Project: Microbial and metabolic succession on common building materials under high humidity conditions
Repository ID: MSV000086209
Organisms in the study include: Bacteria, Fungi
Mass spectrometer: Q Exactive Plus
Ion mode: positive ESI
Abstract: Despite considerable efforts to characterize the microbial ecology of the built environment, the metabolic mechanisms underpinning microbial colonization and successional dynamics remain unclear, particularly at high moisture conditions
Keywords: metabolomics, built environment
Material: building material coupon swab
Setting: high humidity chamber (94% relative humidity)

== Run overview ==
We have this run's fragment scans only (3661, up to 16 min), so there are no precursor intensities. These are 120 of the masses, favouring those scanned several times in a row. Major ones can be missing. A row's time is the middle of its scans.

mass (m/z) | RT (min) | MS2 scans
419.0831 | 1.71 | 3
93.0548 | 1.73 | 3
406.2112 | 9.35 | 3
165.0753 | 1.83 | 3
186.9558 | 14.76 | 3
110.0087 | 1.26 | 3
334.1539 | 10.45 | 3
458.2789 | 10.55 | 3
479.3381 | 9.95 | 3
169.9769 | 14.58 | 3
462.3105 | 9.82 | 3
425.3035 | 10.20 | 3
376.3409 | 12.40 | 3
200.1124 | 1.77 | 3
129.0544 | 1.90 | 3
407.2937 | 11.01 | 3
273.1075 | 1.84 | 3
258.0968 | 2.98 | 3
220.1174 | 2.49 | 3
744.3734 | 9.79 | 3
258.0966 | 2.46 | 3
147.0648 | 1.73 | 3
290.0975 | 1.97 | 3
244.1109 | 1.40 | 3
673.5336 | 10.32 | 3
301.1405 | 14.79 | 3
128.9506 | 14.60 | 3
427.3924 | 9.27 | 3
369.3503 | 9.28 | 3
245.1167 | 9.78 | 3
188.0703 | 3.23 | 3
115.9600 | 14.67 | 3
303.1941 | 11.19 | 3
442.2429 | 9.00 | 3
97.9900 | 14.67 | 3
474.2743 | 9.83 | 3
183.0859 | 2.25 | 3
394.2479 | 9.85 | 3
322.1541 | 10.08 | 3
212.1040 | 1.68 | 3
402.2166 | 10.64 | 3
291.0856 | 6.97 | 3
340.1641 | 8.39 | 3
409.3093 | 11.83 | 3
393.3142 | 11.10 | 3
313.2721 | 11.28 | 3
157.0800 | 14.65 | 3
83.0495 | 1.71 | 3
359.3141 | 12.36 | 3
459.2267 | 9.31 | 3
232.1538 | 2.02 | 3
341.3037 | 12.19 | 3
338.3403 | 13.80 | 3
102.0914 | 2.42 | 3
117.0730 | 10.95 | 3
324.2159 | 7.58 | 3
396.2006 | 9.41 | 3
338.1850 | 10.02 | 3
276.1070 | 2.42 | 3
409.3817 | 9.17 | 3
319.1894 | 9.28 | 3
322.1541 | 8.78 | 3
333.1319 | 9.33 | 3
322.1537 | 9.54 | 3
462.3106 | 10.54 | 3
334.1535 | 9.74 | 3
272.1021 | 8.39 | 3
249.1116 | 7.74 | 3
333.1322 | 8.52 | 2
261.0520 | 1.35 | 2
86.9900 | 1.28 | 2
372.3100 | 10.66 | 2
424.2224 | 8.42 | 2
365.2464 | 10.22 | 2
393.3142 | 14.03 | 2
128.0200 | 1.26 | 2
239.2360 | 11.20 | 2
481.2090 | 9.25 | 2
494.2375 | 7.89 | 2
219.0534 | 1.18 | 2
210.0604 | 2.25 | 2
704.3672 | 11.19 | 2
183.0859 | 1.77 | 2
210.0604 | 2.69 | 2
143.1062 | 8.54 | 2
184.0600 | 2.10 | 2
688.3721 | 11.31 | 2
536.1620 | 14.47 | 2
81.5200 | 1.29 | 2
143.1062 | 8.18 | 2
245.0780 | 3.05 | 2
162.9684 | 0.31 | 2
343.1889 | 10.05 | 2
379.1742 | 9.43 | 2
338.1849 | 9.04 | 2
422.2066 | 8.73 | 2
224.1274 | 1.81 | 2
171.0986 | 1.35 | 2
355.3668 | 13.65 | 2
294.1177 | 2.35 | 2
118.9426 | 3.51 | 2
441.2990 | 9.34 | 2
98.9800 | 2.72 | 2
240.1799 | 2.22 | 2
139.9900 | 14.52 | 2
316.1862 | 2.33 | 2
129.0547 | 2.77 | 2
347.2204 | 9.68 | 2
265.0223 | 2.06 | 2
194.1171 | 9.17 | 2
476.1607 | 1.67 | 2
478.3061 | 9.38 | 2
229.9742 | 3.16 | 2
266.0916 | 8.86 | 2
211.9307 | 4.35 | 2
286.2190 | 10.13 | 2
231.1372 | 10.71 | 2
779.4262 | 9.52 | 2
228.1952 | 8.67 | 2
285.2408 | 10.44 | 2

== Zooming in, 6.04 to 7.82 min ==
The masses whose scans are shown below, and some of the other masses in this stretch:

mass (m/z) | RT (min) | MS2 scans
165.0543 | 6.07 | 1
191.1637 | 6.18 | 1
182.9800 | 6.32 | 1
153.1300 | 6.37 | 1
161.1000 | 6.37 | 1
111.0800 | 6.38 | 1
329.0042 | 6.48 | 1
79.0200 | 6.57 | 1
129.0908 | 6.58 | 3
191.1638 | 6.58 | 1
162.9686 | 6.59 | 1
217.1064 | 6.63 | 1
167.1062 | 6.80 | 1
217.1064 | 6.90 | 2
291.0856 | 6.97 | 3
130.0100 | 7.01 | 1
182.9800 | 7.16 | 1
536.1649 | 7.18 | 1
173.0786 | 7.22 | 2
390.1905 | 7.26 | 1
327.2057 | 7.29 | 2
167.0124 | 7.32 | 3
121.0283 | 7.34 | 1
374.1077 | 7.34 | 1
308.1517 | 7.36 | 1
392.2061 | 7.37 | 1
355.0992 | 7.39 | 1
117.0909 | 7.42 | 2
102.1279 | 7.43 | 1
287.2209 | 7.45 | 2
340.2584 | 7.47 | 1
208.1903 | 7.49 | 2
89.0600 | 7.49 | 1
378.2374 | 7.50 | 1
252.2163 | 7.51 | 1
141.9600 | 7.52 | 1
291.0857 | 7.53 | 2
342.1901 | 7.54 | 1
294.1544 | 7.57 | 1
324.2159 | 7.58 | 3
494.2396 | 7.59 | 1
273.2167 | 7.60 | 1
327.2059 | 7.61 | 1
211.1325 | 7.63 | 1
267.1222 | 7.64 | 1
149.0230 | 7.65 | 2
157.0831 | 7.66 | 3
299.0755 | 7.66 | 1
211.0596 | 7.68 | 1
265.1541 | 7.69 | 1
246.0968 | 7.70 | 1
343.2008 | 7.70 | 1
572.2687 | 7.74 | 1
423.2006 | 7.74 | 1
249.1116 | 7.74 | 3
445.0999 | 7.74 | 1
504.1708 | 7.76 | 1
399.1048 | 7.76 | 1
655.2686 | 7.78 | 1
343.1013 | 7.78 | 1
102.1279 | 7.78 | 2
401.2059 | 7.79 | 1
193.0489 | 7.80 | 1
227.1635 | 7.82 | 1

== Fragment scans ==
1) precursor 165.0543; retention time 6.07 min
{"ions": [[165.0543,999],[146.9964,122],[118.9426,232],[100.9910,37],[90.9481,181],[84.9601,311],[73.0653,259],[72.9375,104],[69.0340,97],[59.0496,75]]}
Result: By mass alone: 73.0653 C4H9O+, 69.0340 C4H5O+, 59.0496 C3H7O+. No confident formula. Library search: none.

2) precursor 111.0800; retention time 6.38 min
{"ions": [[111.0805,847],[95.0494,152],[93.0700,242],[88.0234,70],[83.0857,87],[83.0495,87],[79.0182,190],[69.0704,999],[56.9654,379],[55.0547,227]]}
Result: The ion is C7H11O+.
Peaks:
  55.0547: C4H7+
  69.0704: C5H9+
  83.0495: C5H7O+
  83.0857: C6H11+
  93.0700: C7H9+
  95.0494: C6H7O+
  111.0805: C7H11O+ precursor
Candidates for C7H10O [M+H]+, with the chance of each:
  4-methylhexa-3,5-dien-2-one, C=CC(C)=CC(C)=O: 5%
  hepta-3,5-dien-2-one, CC=CC=CC(C)=O: 5%
  none of these: 90%

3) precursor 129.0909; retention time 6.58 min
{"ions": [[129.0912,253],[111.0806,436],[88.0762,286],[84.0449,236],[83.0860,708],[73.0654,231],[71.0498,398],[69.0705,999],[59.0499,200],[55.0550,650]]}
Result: Likely formula C7H12O2 ([M+H]+, ion C7H13O2+).
Peaks:
  55.0550: C4H7+
  59.0499: C3H7O+
  69.0705: C5H9+
  71.0498: C4H7O+
  73.0654: C4H9O+
  83.0860: C6H11+
  111.0806: C7H11O+
  129.0912: C7H13O2+ precursor

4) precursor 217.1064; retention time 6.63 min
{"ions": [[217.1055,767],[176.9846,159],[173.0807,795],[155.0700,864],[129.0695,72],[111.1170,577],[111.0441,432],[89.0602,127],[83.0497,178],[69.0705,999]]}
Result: C9H14N4NaO+ fits the precursor's mass; [M+Na]+ of C9H14N4O. Structure not assigned.
Peaks:
  69.0705: C5H9+
  83.0497: C5H7O+
  173.0807: C7H10N4Na+
  217.1055: C9H14N4NaO+ precursor

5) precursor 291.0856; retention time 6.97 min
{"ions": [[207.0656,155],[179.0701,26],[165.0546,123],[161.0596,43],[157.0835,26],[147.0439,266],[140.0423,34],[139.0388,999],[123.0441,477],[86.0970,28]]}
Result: Level 2: epicatechin | C15H14O6 | [M+H]+ | c1c(O)cc2c(c1O)CC(O)C(c1ccc(O)c(O)c1)O2 Could also be 3`,4,4`,5,7-Pentahydroxyflavan (Oc1cc(O)c2c(c1)OC(c1ccc(O)c(O)c1)CC2O). (Phenylpropanoids and polyketides / Flavonoids).
Peaks:
  123.0441: C7H7O2+
  139.0388: C7H7O3+
  147.0439: C9H7O2+
  161.0596: C10H9O2+
  165.0546: C9H9O3+
  179.0701: C10H11O3+
  207.0656: C11H11O4+

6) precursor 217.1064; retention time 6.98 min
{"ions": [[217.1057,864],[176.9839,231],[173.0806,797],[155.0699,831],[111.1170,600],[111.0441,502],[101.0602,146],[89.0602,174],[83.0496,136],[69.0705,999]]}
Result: Likely formula C10H16O5 ([M+H]+, ion C10H17O5+).
Peaks:
  69.0705: C5H9+
  83.0496: C5H7O+
  89.0602: C4H9O2+
  101.0602: C5H9O2+
  111.0441: C6H7O2+
  111.1170: C8H15+
  155.0699: C8H11O3+
  173.0806: C8H13O4+
  217.1057: C10H17O5+ precursor

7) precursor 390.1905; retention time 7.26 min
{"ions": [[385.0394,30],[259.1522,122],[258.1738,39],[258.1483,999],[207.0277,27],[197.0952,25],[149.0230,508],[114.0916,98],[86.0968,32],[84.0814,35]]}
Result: The ion is C21H28NO6+.
Peaks:
  114.0916: C6H12NO+
  149.0230: C8H5O3+
  258.1483: C16H20NO2+

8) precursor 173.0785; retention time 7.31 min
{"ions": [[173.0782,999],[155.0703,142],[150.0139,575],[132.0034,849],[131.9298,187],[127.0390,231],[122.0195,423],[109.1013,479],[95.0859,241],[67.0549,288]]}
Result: Ion formula probably C6H14NaO4+. The call may need more than this one scan. Some main peaks are unassigned, so the spectrum may be mixed.

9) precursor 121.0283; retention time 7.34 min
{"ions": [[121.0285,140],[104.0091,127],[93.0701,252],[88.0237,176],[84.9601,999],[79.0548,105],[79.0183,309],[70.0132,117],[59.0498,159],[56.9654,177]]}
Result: Probably not a sample metabolite as such: calcium adduct ion, CaCH9N2O2+.

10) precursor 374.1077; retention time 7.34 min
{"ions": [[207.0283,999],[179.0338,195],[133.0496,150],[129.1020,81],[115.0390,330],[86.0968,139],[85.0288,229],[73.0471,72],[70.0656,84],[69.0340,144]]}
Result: The ion is C15H20NO10+.
Peaks:
  69.0340: C4H5O+
  85.0288: C4H5O2+
  115.0390: C5H7O3+
  133.0496: C5H9O4+
  179.0338: C9H7O4+
  207.0283: C10H7O5+

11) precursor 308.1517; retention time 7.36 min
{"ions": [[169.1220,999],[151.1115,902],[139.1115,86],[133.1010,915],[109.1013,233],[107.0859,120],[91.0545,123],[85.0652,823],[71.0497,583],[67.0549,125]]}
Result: The ion is C13H26NO5S+. Class: Carboxylic acids and derivatives.
Peaks:
  67.0549: C5H7+
  71.0497: C4H7O+
  85.0652: C5H9O+
  91.0545: C7H7+
  107.0859: C8H11+
  109.1013: C8H13+
  133.1010: C10H13+
  139.1115: C9H15O+
  151.1115: C10H15O+
  169.1220: C10H17O2+

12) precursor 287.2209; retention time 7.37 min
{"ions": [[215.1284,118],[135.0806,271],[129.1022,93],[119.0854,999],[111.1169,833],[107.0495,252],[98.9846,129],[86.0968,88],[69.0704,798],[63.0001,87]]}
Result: [M+H]+ of C16H30O4, probably 2,2,4-Trimethyl-1,3-pentadienol diisobutyrate, CC(C)C(=O)OCC(C)(C)C(OC(=O)C(C)C)C(C)C.
Peaks:
  69.0704: C5H9+
  107.0495: C7H7O+
  111.1169: C8H15+
  119.0854: C9H11+
  135.0806: C9H11O+
  215.1284: C11H19O4+
Candidates for C16H30O4 [M+H]+, with the chance of each:
  2,2,4-Trimethyl-1,3-pentadienol diisobutyrate, CC(C)C(=O)OCC(C)(C)C(OC(=O)C(C)C)C(C)C: 79%
  none of these: 21%

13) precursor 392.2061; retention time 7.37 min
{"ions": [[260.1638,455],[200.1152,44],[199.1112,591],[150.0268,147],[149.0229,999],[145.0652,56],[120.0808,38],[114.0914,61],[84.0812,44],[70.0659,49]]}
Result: Tentatively Roquefortine D, C=CC(C)(C)C12CC3C(=O)NC(Cc4cnc[nH]4)C(=O)N3C1Nc1ccccc12 or a related isomer (C22H25N5O2, [M+H]+). This scan alone may not settle the call.
Peaks:
  70.0659: C4H8N+
  84.0812: C5H10N+
  114.0914: C6H12NO+
  145.0652: C10H9O+
  199.1112: C14H15O+
  260.1638: C16H22NO2+
Candidates for C22H25N5O2 [M+H]+, with the chance of each:
  Roquefortine D, C=CC(C)(C)C12CC3C(=O)NC(Cc4cnc[nH]4)C(=O)N3C1Nc1ccccc12: 45%
  CC(C)=CCC12CC3C(=O)NC(Cc4cnc[nH]4)C(=O)N3C1Nc1ccccc12: 9%
  CC(C)=CCc1[nH]c2ccccc2c1CC1NC(=O)C(Cc2cnc[nH]2)NC1=O: 5%
  none of these: 41%

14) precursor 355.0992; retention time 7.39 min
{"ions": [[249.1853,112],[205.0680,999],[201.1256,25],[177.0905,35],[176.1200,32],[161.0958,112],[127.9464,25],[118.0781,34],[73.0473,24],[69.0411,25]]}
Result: Formula candidates: C14H20NaO9+, score 0.64. The first would be C14H20O9 as [M+Na]+. Assuming C14H20NaO9+: assigned product ions: 205.0680 C6H14NaO6+, 161.0958 C11H13O+. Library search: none.

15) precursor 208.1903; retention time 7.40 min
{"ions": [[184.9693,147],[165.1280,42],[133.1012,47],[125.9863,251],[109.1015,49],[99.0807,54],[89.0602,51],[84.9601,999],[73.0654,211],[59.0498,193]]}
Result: Ion formula probably C10H26NO3+. This scan alone may not settle the call. Some main peaks are unassigned, so the spectrum may be mixed.

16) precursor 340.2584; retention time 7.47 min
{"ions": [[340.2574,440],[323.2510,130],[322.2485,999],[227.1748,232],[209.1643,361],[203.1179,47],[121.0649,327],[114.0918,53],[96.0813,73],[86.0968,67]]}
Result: [M+H]+ of C18H33N3O3, probably O=C1CCCCCNC(=O)CCCCCNC(=O)CCCCCN1.
Peaks:
  86.0968: C5H12N+
  96.0813: C6H10N+
  114.0918: C6H12NO+
  121.0649: C8H9O+
  209.1643: C12H21N2O+
  227.1748: C12H23N2O2+
  322.2485: C18H32N3O2+
  340.2574: C18H34N3O3+ precursor
Candidates for C18H33N3O3 [M+H]+, with the chance of each:
  O=C1CCCCCNC(=O)CCCCCNC(=O)CCCCCN1: 73%
  none of these: 27%

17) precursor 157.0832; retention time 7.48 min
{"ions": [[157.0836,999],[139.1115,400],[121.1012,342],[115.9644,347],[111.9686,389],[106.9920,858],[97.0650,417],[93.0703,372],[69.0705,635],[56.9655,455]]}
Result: Ion formula probably C6H14NaO3+. This scan alone may not settle the call. Some main peaks are unassigned, so the spectrum may be mixed.

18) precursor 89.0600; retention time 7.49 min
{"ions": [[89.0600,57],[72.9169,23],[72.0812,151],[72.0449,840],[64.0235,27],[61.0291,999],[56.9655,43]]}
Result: Tentatively Ethyl acetate, CCOC(C)=O (C4H8O2, [M+H]+). This scan alone may not settle the call.
Peaks:
  61.0291: C2H5O2+
  89.0600: C4H9O2+ precursor
Candidates for C4H8O2 [M+H]+, with the chance of each:
  Ethyl acetate, CCOC(C)=O: 66%
  none of these: 34%

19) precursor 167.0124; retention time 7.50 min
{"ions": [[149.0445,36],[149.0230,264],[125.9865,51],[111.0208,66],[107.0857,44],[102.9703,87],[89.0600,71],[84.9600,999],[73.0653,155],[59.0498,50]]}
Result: Reads as inorganic or metal-containing ion. This scan alone may not settle the call.

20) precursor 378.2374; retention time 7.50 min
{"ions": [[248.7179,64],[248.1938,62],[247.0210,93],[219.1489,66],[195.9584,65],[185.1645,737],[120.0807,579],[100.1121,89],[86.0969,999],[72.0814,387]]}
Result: Likely formula C20H31N3O4 ([M+H]+, ion C20H32N3O4+). Class: Polypeptides.
Peaks:
  72.0814: C4H10N+
  86.0969: C5H12N+
  100.1121: C6H14N+
  120.0807: C8H10N+
  185.1645: C10H21N2O+
  219.1489: C13H19N2O+
Candidates for C20H31N3O4 [M+H]+, with the chance of each:
  Val-Leu-Phe, CC(C)CC(NC(=O)C(N)C(C)C)C(=O)NC(Cc1ccccc1)C(=O)O: 19%
  Val-Ile-Phe, CCC(C)C(NC(=O)C(N)C(C)C)C(=O)NC(Cc1ccccc1)C(=O)O: 8%
  none of these: 73%

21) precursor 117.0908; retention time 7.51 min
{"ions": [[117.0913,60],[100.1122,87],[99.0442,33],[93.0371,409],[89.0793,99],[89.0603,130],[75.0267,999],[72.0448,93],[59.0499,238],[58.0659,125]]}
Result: Likely formula C6H12O2 ([M+H]+, ion C6H13O2+). Some main peaks are unassigned, so the spectrum may be mixed.

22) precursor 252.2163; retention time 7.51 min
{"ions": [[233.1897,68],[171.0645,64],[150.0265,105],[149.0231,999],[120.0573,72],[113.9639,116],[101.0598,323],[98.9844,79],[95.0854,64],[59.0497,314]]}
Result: No confident formula. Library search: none.

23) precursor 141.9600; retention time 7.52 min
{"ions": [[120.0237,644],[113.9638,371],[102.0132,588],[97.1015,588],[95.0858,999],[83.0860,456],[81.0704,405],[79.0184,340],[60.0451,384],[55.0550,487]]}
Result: No confident formula. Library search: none.

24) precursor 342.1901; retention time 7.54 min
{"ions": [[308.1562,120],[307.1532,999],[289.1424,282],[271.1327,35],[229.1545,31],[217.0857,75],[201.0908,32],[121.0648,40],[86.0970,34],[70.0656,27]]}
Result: Ion formula probably C17H28NO6+.
Peaks:
  289.1424: C17H21O4+
  307.1532: C17H23O5+

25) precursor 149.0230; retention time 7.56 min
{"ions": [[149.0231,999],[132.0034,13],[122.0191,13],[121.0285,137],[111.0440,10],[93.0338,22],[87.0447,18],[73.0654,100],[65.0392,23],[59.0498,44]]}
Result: The ion is C8H5O3+. Possibly formed in the source.
Peaks:
  65.0392: C5H5+
  93.0338: C6H5O+
  121.0285: C7H5O2+
  149.0231: C8H5O3+ precursor

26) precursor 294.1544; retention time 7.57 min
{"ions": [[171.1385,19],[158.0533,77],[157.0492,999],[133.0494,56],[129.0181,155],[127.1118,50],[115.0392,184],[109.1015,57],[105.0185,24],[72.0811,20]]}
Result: [M+NH4]+ of C12H20O7, probably Triethyl citrate, CCOC(=O)CC(O)(CC(=O)OCC)C(=O)OCC.
Peaks:
  109.1015: C8H13+
  115.0392: C5H7O3+
  127.1118: C8H15O+
  129.0181: C5H5O4+
  133.0494: C5H9O4+
  157.0492: C7H9O4+
Candidates for C12H20O7 [M+NH4]+, with the chance of each:
  Triethyl citrate, CCOC(=O)CC(O)(CC(=O)OCC)C(=O)OCC: 87%
  none of these: 13%

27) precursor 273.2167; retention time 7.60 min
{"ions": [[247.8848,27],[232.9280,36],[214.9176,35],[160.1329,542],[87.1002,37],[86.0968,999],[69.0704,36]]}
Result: Likely formula C14H28N2O3 ([M+H]+, ion C14H29N2O3+). Class: Carboxylic acids and derivatives.
Peaks:
  86.0968: C5H12N+
  160.1329: C8H18NO2+

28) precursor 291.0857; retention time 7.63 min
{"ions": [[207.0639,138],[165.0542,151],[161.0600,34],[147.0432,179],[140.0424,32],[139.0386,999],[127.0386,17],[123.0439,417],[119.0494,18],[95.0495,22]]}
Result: epicatechin, C15H14O6, [M+H]+, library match (level 2). SMILES Oc1cc(O)c2c(c1)OC(c1ccc(O)c(O)c1)C(O)C2 Alternative with the same formula: 3`,4,4`,5,7-Pentahydroxyflavan (Oc1cc(O)c2c(c1)OC(c1ccc(O)c(O)c1)CC2O). (Flavonoids).
Peaks:
  95.0495: C6H7O+
  119.0494: C8H7O+
  123.0439: C7H7O2+
  127.0386: C6H7O3+
  139.0386: C7H7O3+
  147.0432: C9H7O2+
  161.0600: C10H9O2+
  165.0542: C9H9O3+

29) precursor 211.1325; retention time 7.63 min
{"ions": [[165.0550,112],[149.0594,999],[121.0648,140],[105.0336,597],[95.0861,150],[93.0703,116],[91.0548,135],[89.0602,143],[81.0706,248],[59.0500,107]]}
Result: The ion is C12H19O3+.
Peaks:
  59.0500: C3H7O+
  81.0706: C6H9+
  91.0548: C7H7+
  93.0703: C7H9+
  95.0861: C7H11+
  105.0336: C7H5O+
  121.0648: C8H9O+
  149.0594: C9H9O2+

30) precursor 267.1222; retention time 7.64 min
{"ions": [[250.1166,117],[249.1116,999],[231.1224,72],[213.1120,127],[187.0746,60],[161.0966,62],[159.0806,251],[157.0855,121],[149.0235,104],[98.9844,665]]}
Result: Likely formula C14H18O5 ([M+H]+, ion C14H19O5+).
Peaks:
  149.0235: C8H5O3+
  157.0855: C8H13O3+
  159.0806: C11H11O+
  161.0966: C11H13O+
  187.0746: C12H11O2+
  213.1120: C11H17O4+
  249.1116: C14H17O4+

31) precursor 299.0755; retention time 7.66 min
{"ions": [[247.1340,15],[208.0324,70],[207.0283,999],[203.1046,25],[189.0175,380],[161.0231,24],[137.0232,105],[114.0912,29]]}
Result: Ion formula probably C13H15O8+.
Peaks:
  137.0232: C7H5O3+
  207.0283: C10H7O5+

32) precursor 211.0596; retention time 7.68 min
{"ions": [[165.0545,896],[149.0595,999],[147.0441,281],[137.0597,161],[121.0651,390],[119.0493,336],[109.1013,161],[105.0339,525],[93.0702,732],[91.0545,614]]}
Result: The ion is C10H11O5+.
Peaks:
  91.0545: C7H7+
  93.0702: C7H9+
  105.0339: C7H5O+
  119.0493: C8H7O+
  121.0651: C8H9O+
  137.0597: C8H9O2+
  147.0441: C9H7O2+
  149.0595: C9H9O2+
  165.0545: C9H9O3+

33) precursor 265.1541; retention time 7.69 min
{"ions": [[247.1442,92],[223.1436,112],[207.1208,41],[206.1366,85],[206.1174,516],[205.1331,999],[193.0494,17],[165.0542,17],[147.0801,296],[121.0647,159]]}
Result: Likely formula C14H20N2O3 ([M+H]+, ion C14H21N2O3+).
Peaks:
  121.0647: C8H9O+
  147.0801: C10H11O+
  205.1331: C12H17N2O+
  206.1174: C12H16NO2+
  223.1436: C12H19N2O2+
  247.1442: C14H19N2O2+

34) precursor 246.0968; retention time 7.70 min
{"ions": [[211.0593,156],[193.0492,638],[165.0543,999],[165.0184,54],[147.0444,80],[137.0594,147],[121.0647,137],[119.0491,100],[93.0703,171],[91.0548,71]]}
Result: Likely formula C10H12O6 ([M+NH4]+, ion C10H16NO6+).
Peaks:
  91.0548: C7H7+
  93.0703: C7H9+
  119.0491: C8H7O+
  121.0647: C8H9O+
  137.0594: C8H9O2+
  147.0444: C9H7O2+
  165.0184: C8H5O4+
  165.0543: C9H9O3+
  193.0492: C10H9O4+
  211.0593: C10H11O5+

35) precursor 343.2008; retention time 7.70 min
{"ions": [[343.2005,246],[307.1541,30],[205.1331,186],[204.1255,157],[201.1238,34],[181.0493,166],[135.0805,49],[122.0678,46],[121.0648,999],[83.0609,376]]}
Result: Likely formula C20H26N2O3 ([M+H]+, ion C20H27N2O3+).
Peaks:
  83.0609: C4H7N2+
  121.0648: C8H9O+
  135.0805: C9H11O+
  204.1255: C12H16N2O+•
  205.1331: C12H17N2O+
  343.2005: C20H27N2O3+ precursor

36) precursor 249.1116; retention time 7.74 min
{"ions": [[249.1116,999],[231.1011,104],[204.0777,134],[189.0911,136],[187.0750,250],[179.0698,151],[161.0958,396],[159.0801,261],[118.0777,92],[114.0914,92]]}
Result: The ion is C14H17O4+.
Peaks:
  118.0777: C9H10+•
  159.0801: C11H11O+
  161.0958: C11H13O+
  179.0698: C10H11O3+
  187.0750: C12H11O2+
  189.0911: C12H13O2+
  204.0777: C12H12O3+•
  231.1011: C14H15O3+
  249.1116: C14H17O4+ precursor

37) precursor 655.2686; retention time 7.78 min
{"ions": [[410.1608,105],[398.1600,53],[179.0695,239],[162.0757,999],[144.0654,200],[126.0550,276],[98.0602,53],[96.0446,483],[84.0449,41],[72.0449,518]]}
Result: By mass alone: 144.0654 C6H10NO3+, 126.0550 C6H8NO2+, 98.0602 C5H8NO+, 96.0446 C5H6NO+, 72.0449 C3H6NO+. Formula candidates: C30H43N2O14+, score 0.14. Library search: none.

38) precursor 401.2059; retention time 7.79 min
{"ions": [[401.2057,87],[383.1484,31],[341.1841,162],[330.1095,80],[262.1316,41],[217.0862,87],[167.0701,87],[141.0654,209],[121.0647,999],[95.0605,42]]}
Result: Likely formula C22H28N2O5 ([M+H]+, ion C22H29N2O5+).
Peaks:
  95.0605: C5H7N2+
  121.0647: C8H9O+
  141.0654: C6H9N2O2+
  167.0701: C9H11O3+
  217.0862: C13H13O3+
  401.2057: C22H29N2O5+ precursor

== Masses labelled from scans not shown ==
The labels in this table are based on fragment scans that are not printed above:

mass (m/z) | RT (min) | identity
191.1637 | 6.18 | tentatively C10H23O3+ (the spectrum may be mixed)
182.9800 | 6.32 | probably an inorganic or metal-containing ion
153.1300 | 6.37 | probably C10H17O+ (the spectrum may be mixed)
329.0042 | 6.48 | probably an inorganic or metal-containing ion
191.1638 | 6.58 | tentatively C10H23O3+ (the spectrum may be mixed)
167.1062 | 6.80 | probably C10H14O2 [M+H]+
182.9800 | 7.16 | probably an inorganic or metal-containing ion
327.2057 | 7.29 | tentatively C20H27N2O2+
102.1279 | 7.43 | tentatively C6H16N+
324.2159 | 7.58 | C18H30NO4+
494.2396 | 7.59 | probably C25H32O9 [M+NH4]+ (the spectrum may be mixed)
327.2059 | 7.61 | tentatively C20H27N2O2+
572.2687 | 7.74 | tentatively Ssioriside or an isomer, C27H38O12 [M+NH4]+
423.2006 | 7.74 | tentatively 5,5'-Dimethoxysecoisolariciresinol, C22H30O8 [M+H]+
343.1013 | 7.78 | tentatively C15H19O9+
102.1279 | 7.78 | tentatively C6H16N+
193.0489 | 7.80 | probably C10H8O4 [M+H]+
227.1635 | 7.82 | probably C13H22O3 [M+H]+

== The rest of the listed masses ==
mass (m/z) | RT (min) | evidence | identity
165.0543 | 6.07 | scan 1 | not assigned
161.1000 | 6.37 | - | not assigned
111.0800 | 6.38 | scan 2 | C7H11O+
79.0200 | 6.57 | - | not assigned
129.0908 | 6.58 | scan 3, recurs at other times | probably C7H12O2 [M+H]+ (perhaps background, or a peak's tail)
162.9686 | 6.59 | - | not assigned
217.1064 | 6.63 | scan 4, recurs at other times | probably C9H14N4O [M+Na]+ (perhaps background, or a peak's tail)
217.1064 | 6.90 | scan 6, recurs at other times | probably C10H16O5 [M+H]+ (perhaps background, or a peak's tail)
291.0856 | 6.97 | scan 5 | putatively epicatechin or an isomer, C15H14O6 [M+H]+
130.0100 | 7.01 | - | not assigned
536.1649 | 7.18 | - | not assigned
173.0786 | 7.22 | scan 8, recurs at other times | tentatively C6H14NaO4+ (the spectrum may be mixed) (perhaps background, or a peak's tail)
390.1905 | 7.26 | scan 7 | C21H28NO6+
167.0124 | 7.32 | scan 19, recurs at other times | probably an inorganic or metal-containing ion (perhaps background, or a peak's tail)
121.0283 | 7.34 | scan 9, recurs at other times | probably a calcium adduct ion (perhaps background, or a peak's tail)
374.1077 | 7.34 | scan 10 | C15H20NO10+
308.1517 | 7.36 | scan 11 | C13H26NO5S+
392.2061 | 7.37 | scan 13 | tentatively Roquefortine D or an isomer, C22H25N5O2 [M+H]+
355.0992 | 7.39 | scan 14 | not assigned
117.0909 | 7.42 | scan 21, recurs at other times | probably C6H12O2 [M+H]+ (the spectrum may be mixed) (perhaps background, or a peak's tail)
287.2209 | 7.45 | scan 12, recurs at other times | likely 2,2,4-Trimethyl-1,3-pentadienol diisobutyrate, C16H30O4 [M+H]+, usually a lab contaminant (perhaps background, or a peak's tail)
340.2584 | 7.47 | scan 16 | likely O=C1CCCCCNC(=O)CCCCCNC(=O)CCCCCN1, C18H33N3O3 [M+H]+, usually a lab contaminant
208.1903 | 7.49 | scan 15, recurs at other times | tentatively C10H26NO3+ (the spectrum may be mixed) (perhaps background, or a peak's tail)
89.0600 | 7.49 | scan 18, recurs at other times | tentatively Ethyl acetate, C4H8O2 [M+H]+, usually a lab contaminant (perhaps background, or a peak's tail)
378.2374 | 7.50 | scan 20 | probably C20H31N3O4 [M+H]+
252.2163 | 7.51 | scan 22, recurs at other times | not assigned (perhaps background, or a peak's tail)
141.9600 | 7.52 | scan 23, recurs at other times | not assigned (perhaps background, or a peak's tail)
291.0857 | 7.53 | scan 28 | putatively epicatechin or an isomer, C15H14O6 [M+H]+
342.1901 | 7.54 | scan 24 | tentatively C17H28NO6+
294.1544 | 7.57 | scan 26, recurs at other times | likely Triethyl citrate, C12H20O7 [M+NH4]+, usually a lab contaminant (perhaps background, or a peak's tail)
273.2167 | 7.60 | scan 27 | probably C14H28N2O3 [M+H]+
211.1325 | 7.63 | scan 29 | C12H19O3+
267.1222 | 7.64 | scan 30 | probably C14H18O5 [M+H]+
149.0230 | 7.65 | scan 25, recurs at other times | C8H5O3+ (perhaps background, or a peak's tail)
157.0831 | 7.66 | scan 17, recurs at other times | tentatively C6H14NaO3+ (the spectrum may be mixed) (perhaps background, or a peak's tail)
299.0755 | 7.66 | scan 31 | tentatively C13H15O8+
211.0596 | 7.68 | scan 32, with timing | probably [M+H-H2O]+ of the molecule that gives 246.0968 (C10H12O6)
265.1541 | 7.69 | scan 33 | probably C14H20N2O3 [M+H]+
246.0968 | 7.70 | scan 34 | probably C10H12O6 [M+NH4]+
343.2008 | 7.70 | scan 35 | probably C20H26N2O3 [M+H]+
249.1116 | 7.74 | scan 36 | C14H17O4+
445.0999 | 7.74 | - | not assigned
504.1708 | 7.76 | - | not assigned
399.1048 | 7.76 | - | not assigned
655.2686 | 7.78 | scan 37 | not assigned
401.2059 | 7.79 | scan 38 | probably C22H28N2O5 [M+H]+

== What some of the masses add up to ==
- At 7.70 min, 2 masses probably come from one molecule, C10H12O6: 246.0968 [M+NH4]+ and 211.0596 [M+H-H2O]+.